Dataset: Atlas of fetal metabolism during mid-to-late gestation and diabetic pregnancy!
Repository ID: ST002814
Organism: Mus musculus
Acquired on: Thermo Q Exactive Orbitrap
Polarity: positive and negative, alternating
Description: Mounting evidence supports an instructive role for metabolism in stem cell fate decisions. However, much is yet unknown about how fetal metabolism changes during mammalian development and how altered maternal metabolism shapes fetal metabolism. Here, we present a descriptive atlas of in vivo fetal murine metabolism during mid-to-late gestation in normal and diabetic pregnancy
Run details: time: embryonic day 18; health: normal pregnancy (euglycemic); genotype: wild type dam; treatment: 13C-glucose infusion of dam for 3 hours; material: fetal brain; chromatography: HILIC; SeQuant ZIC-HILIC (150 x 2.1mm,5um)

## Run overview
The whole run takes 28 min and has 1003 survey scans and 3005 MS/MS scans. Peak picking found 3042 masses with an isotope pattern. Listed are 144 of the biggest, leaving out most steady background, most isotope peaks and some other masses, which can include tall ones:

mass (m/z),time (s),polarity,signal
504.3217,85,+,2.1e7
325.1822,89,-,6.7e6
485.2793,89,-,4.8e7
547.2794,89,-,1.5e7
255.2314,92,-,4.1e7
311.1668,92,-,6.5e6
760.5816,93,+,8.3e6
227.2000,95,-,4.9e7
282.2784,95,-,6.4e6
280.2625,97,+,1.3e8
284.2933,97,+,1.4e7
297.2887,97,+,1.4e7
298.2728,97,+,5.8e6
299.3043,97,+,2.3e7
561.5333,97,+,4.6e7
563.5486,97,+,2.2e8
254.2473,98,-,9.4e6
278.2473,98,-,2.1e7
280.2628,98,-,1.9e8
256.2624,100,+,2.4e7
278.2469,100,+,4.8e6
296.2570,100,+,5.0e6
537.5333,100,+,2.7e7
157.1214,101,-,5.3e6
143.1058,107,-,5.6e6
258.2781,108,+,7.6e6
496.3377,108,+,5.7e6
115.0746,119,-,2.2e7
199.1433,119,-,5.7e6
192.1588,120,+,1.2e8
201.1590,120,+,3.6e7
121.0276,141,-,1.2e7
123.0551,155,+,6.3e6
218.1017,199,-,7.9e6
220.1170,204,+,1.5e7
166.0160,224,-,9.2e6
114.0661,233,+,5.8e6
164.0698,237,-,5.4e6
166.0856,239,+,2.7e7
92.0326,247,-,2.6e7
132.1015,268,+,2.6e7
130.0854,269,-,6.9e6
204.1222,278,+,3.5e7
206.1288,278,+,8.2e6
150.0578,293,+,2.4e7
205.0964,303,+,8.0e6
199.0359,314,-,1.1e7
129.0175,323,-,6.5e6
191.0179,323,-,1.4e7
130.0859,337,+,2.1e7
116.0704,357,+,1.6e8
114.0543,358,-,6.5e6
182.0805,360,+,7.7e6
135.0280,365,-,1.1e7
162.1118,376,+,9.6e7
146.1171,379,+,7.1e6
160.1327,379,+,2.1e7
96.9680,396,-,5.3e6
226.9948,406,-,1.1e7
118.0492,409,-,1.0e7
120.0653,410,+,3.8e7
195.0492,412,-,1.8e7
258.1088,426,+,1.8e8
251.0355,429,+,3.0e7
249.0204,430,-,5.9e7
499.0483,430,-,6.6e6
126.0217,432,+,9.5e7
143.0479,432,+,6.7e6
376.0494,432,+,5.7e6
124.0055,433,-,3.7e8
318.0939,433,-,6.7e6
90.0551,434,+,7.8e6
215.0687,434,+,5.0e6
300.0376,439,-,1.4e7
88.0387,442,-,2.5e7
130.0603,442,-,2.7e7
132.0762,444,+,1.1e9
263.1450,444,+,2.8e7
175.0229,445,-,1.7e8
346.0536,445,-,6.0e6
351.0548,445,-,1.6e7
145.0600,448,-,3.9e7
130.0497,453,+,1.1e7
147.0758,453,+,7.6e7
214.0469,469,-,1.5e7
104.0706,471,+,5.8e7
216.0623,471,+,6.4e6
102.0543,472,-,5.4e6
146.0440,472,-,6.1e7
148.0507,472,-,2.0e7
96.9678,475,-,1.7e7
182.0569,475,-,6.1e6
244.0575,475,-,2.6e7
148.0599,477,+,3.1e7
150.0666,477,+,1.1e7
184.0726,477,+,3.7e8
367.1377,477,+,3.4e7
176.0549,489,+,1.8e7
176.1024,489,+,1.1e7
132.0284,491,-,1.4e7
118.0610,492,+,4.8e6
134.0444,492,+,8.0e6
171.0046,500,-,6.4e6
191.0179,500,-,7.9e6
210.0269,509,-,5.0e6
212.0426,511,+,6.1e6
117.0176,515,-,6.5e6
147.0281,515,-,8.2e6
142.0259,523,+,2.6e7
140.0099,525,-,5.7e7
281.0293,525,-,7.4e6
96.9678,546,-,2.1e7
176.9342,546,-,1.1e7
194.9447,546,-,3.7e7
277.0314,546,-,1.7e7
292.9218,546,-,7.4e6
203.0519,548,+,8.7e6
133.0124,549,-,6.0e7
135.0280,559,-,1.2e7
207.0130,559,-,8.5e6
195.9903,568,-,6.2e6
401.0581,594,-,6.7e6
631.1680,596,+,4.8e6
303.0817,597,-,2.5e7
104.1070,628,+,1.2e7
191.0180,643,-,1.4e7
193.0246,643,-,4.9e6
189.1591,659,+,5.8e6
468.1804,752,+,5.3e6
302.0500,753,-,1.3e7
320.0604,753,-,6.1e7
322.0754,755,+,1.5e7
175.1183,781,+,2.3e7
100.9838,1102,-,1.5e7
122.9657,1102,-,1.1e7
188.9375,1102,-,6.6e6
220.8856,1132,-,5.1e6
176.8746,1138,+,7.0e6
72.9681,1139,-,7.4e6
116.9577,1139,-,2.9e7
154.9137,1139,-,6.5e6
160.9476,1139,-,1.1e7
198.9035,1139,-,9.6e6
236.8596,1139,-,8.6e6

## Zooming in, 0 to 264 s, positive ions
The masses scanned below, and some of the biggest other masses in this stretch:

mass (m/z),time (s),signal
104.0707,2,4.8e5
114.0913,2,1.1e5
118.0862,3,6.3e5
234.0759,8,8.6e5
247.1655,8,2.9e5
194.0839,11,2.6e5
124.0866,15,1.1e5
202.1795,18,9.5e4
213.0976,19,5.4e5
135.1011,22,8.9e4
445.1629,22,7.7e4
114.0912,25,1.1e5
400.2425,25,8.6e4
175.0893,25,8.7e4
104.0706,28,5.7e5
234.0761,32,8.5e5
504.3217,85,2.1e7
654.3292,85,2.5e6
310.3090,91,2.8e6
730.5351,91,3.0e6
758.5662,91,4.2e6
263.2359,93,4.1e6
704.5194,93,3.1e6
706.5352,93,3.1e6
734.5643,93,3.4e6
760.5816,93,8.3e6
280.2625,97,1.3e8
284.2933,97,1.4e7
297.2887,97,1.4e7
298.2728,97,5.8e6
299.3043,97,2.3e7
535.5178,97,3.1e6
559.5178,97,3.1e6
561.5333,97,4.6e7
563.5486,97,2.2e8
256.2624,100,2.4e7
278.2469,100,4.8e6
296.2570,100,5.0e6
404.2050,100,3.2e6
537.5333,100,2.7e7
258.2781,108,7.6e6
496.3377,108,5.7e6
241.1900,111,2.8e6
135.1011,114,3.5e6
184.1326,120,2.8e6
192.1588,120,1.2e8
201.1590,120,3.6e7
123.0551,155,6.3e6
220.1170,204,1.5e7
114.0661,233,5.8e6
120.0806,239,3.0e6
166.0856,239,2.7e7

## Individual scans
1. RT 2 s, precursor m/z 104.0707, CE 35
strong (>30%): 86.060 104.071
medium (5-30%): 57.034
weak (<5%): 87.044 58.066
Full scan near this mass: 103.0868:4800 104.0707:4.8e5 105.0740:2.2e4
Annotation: [M+H]+ of C4H9NO2; a weak lead is 3-aminoisobutanoic acid, CC(CN)C(=O)O or something close to it. (p = 0.70).
Fragment ions: 104.071 precursor; 87.044 C4H7O2+; 86.060 C4H8NO+; 57.034 C3H5O+
Chance of each structure for C4H9NO2 [M+H]+: 0.40 3-aminoisobutanoic acid, CC(CN)C(=O)O; 0.60 not listed

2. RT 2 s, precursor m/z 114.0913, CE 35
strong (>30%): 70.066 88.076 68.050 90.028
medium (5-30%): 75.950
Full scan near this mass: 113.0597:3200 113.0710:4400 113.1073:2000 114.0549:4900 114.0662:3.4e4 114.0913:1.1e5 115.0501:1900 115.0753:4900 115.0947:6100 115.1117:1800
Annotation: Tentative composition C6H12NO+. (p = 0.68).
Fragment ions: 88.076 C4H10NO+; 70.066 C4H8N+; 68.050 C4H6N+

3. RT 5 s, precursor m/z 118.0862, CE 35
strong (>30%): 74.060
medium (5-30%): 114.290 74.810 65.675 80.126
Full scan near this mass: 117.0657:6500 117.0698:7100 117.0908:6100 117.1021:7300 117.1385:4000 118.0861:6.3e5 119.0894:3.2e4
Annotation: Composition C5H12NO2+; not identified further. This scan alone may not settle the call. (p = 0.97).
Fragment ions: 74.060 C3H8NO+

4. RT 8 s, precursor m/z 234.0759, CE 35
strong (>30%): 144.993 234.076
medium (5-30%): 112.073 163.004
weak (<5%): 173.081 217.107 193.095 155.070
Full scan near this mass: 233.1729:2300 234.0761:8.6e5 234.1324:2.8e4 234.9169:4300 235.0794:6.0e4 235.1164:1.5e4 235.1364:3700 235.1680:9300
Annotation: C7H17NNaO4S+; most likely C7H17NO4S as [M+Na]+. No structure assigned. (p = 0.87).
Fragment ions: 234.076 precursor; 163.004 C3H8NaO4S+; 144.993 C3H6NaO3S+; 112.073 C4H11NNaO+
Chance of each structure for C7H17NO4S [M+Na]+: 0.32 C[N+](C)(CCO)CCCS(=O)(=O)[O-]; 0.68 not listed

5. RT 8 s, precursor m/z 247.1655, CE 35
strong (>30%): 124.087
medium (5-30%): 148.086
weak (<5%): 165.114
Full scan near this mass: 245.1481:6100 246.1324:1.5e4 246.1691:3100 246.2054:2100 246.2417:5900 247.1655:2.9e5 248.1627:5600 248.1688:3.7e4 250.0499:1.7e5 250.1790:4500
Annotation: Tentative composition C12H19N6+. (p = 0.74).
Fragment ions: 148.086 C8H10N3+; 124.087 C6H10N3+

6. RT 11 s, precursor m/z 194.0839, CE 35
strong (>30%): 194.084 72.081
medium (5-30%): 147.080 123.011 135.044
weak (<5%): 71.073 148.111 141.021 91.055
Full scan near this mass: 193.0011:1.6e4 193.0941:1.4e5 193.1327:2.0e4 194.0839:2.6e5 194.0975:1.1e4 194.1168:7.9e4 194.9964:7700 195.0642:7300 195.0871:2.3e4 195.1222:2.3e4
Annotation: Tentative composition C7H16NO3S+. (p = 0.77).
Fragment ions: 194.084 precursor; 123.011 C3H7O3S+; 72.081 C4H10N+

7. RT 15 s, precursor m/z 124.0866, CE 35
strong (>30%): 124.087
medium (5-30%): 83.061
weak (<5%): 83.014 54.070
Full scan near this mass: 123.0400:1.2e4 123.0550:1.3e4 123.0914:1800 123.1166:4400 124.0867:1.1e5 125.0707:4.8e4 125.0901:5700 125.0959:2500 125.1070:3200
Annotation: Tentative composition C6H10N3+. Possibly formed in the source. (p = 0.72).
Fragment ions: 124.087 precursor; 83.061 C4H7N2+

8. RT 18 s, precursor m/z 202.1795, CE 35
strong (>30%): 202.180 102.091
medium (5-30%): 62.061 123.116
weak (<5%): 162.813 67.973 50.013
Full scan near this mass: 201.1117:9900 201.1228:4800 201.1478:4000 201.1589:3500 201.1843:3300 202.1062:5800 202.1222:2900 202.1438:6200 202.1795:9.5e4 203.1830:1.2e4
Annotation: Likely 4-Hydroxy-1-(2-hydroxyethyl)-2,2,6,6-tetramethylpiperidine, CC1(C)CC(O)CC(C)(C)N1CCO (C11H23NO2, [M+H]+). (p = 0.77).
Fragment ions: 202.180 precursor; 123.116 C9H15+; 102.091 C5H12NO+; 62.061 C2H8NO+
Chance of each structure for C11H23NO2 [M+H]+: 0.77 4-Hydroxy-1-(2-hydroxyethyl)-2,2,6,6-tetramethylpiperidine, CC1(C)CC(O)CC(C)(C)N1CCO; 0.04 1-(2-hydroxyethyl)-2,2,5,6-tetramethylpiperidin-4-ol, CC1C(O)CC(C)(C)N(CCO)C1C; 0.04 1-(2-hydroxyethyl)-2,2,5,5-tetramethylpiperidin-4-ol, CC1(C)CN(CCO)C(C)(C)CC1O; 0.15 not listed

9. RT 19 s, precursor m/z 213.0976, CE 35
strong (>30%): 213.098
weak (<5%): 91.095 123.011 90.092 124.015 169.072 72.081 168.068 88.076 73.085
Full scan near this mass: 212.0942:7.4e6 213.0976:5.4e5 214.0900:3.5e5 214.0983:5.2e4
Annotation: Composition C7H18NO4S+; not identified further. (p = 0.98) Likely class: Organic sulfonic acids and derivatives. The selected precursor is its M+1 isotope peak.

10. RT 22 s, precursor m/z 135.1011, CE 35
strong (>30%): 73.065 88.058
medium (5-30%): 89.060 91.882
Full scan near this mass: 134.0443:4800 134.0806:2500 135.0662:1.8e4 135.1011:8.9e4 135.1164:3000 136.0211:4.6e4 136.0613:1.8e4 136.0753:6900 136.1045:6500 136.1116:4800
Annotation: [M+H]+ of C6H14O3; a weak lead is 2-(2-Ethoxyethoxy)ethanol, CCOCCOCCO or something close to it. (p = 0.52).
Fragment ions: 73.065 C4H9O+
Chance of each structure for C6H14O3 [M+H]+: 0.48 2-(2-Ethoxyethoxy)ethanol, CCOCCOCCO; 0.52 not listed

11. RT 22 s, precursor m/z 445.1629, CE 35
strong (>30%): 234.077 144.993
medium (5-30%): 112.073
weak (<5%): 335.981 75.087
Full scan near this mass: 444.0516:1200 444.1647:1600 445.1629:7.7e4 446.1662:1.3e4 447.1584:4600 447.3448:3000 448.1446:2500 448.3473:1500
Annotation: Tentative composition C14H34N2NaO8S2+. (p = 0.69).
Fragment ions: 112.073 C4H11NNaO+

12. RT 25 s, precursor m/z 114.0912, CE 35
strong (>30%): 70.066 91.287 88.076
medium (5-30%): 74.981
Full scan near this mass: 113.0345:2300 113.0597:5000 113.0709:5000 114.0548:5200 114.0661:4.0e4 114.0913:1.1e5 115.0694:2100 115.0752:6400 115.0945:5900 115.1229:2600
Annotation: C6H12NO+; most likely C6H11NO as [M+H]+. No structure assigned. (p = 0.73).
Fragment ions: 88.076 C4H10NO+; 70.066 C4H8N+
Chance of each structure for C6H11NO [M+H]+: 0.26 2,4,5-trimethyl-2,5-dihydro-1,3-oxazole, CC1=NC(C)OC1C; 0.74 not listed

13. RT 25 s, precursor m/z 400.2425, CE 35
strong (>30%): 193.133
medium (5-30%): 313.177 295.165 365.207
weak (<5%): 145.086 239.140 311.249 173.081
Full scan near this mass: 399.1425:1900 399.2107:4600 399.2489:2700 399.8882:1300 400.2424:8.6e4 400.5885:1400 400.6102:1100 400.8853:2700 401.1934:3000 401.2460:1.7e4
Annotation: Ranked ion formulas (unconfirmed): C19H34N3O6+ 0.64. The first would be C19H33N3O6 as [M+H]+. Under C19H34N3O6+: fragment formulas: 365.207 C19H29N2O5+, 313.177 C15H25N2O5+, 295.165 C15H23N2O4+, 193.133 C11H17N2O+, 145.086 C7H13O3+.

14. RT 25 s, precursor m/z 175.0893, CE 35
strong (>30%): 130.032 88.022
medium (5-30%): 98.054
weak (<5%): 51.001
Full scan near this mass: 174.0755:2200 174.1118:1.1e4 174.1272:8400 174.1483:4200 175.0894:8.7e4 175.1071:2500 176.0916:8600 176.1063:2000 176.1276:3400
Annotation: Tentatively N,N-dimethylmorpholine-4-carbothioamide, CN(C)C(=S)N1CCOCC1 (C7H14N2OS, [M+H]+). This scan alone may not settle the call. (p = 0.55).
Fragment ions: 130.032 C5H8NOS+; 88.022 C3H6NS+
Chance of each structure for C7H14N2OS [M+H]+: 0.55 N,N-dimethylmorpholine-4-carbothioamide, CN(C)C(=S)N1CCOCC1; 0.45 not listed

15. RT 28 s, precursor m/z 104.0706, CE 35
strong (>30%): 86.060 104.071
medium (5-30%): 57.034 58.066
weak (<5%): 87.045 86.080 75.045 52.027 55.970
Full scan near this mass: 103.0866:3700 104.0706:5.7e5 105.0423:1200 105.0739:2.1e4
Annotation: [M+H]+ of C4H9NO2; a weak lead is 3-aminoisobutanoic acid, CC(CN)C(=O)O or something close to it. (p = 0.70).
Fragment ions: 104.071 precursor; 87.045 C4H7O2+; 86.060 C4H8NO+; 58.066 C3H8N+; 57.034 C3H5O+
Chance of each structure for C4H9NO2 [M+H]+: 0.40 3-aminoisobutanoic acid, CC(CN)C(=O)O; 0.60 not listed

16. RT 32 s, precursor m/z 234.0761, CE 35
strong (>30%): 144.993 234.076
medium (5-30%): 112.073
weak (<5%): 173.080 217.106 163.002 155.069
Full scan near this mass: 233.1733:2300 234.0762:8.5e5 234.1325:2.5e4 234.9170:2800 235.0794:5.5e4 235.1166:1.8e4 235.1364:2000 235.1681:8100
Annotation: Tentatively C[N+](C)(CCO)CCCS(=O)(=O)[O-] (C7H17NO4S, [M+Na]+). (p = 0.59).
Fragment ions: 234.076 precursor; 144.993 C3H6NaO3S+; 112.073 C4H11NNaO+
Chance of each structure for C7H17NO4S [M+Na]+: 0.59 C[N+](C)(CCO)CCCS(=O)(=O)[O-]; 0.41 not listed

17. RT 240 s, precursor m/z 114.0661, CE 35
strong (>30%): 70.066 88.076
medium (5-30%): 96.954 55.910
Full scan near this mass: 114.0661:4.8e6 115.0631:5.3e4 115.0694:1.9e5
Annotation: Composition C4H8N3O+; not identified further. This scan alone may not settle the call.

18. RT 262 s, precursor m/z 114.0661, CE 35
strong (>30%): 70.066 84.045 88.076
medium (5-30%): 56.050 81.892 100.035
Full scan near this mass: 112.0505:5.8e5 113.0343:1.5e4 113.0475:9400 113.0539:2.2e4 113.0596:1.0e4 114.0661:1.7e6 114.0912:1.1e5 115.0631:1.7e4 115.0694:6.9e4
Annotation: Tentative composition C4H8N3O+. This scan alone may not settle the call.

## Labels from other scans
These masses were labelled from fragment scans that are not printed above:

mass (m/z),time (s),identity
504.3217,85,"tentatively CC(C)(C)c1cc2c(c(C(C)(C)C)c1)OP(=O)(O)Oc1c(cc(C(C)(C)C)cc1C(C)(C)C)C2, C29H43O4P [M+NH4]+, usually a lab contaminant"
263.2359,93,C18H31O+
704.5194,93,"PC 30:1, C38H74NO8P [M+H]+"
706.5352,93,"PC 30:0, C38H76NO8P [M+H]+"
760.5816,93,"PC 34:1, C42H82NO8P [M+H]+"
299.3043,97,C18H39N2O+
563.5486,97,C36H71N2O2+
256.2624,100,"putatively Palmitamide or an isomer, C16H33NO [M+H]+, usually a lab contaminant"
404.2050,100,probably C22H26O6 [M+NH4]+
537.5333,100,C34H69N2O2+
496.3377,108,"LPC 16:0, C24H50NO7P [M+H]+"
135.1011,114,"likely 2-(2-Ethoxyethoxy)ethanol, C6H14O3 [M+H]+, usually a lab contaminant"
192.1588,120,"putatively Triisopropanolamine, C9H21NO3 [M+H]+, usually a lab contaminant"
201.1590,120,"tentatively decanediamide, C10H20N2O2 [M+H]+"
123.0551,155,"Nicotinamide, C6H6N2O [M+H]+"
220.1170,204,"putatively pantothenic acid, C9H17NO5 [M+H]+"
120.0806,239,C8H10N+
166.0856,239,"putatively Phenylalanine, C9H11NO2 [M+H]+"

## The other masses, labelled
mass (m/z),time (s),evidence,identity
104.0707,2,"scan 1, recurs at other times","tentatively 3-aminoisobutanoic acid or an isomer, C4H9NO2 [M+H]+ (perhaps background, or a peak's tail)"
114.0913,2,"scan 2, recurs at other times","tentatively C6H12NO+ (perhaps background, or a peak's tail)"
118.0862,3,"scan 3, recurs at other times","probably C5H12NO2+ (perhaps background, or a peak's tail)"
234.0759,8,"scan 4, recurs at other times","probably C7H17NO4S [M+Na]+ (perhaps background, or a peak's tail)"
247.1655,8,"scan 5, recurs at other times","tentatively C12H19N6+ (perhaps background, or a peak's tail)"
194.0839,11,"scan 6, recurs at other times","tentatively C7H16NO3S+ (perhaps background, or a peak's tail)"
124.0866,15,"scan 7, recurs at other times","tentatively C6H10N3+ (perhaps background, or a peak's tail)"
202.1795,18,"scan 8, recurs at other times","likely 4-Hydroxy-1-(2-hydroxyethyl)-2,2,6,6-tetramethylpiperidine, C11H23NO2 [M+H]+, usually a lab contaminant (perhaps background, or a peak's tail)"
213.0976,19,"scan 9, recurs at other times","perhaps an isotope peak of C7H18NO4S+ (perhaps background, or a peak's tail)"
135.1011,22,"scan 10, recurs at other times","tentatively 2-(2-Ethoxyethoxy)ethanol or an isomer, C6H14O3 [M+H]+, usually a lab contaminant (perhaps background, or a peak's tail)"
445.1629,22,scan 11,tentatively C14H34N2NaO8S2+
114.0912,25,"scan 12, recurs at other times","probably C6H11NO [M+H]+ (perhaps background, or a peak's tail)"
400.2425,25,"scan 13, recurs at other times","no label (perhaps background, or a peak's tail)"
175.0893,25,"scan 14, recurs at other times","tentatively N,N-dimethylmorpholine-4-carbothioamide, C7H14N2OS [M+H]+ (perhaps background, or a peak's tail)"
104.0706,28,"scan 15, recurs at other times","tentatively 3-aminoisobutanoic acid or an isomer, C4H9NO2 [M+H]+ (perhaps background, or a peak's tail)"
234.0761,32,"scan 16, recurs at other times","tentatively C[N+](C)(CCO)CCCS(=O)(=O)[O-], C7H17NO4S [M+Na]+, usually a lab contaminant (perhaps background, or a peak's tail)"
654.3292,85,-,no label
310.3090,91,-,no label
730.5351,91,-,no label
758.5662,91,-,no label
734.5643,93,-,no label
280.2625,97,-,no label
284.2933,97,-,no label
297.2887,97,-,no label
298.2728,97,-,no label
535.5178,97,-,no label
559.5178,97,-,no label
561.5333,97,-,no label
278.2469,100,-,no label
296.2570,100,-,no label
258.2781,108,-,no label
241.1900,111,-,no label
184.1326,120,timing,probably [M+H-NH3]+ of the molecule that gives 201.1590 (tentatively decanediamide)
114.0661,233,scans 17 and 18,probably C4H8N3O+

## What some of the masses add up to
- At 120 s, 2 masses probably come from one molecule, tentatively decanediamide (C10H20N2O2): 201.1590 [M+H]+ and 184.1326 [M+H-NH3]+.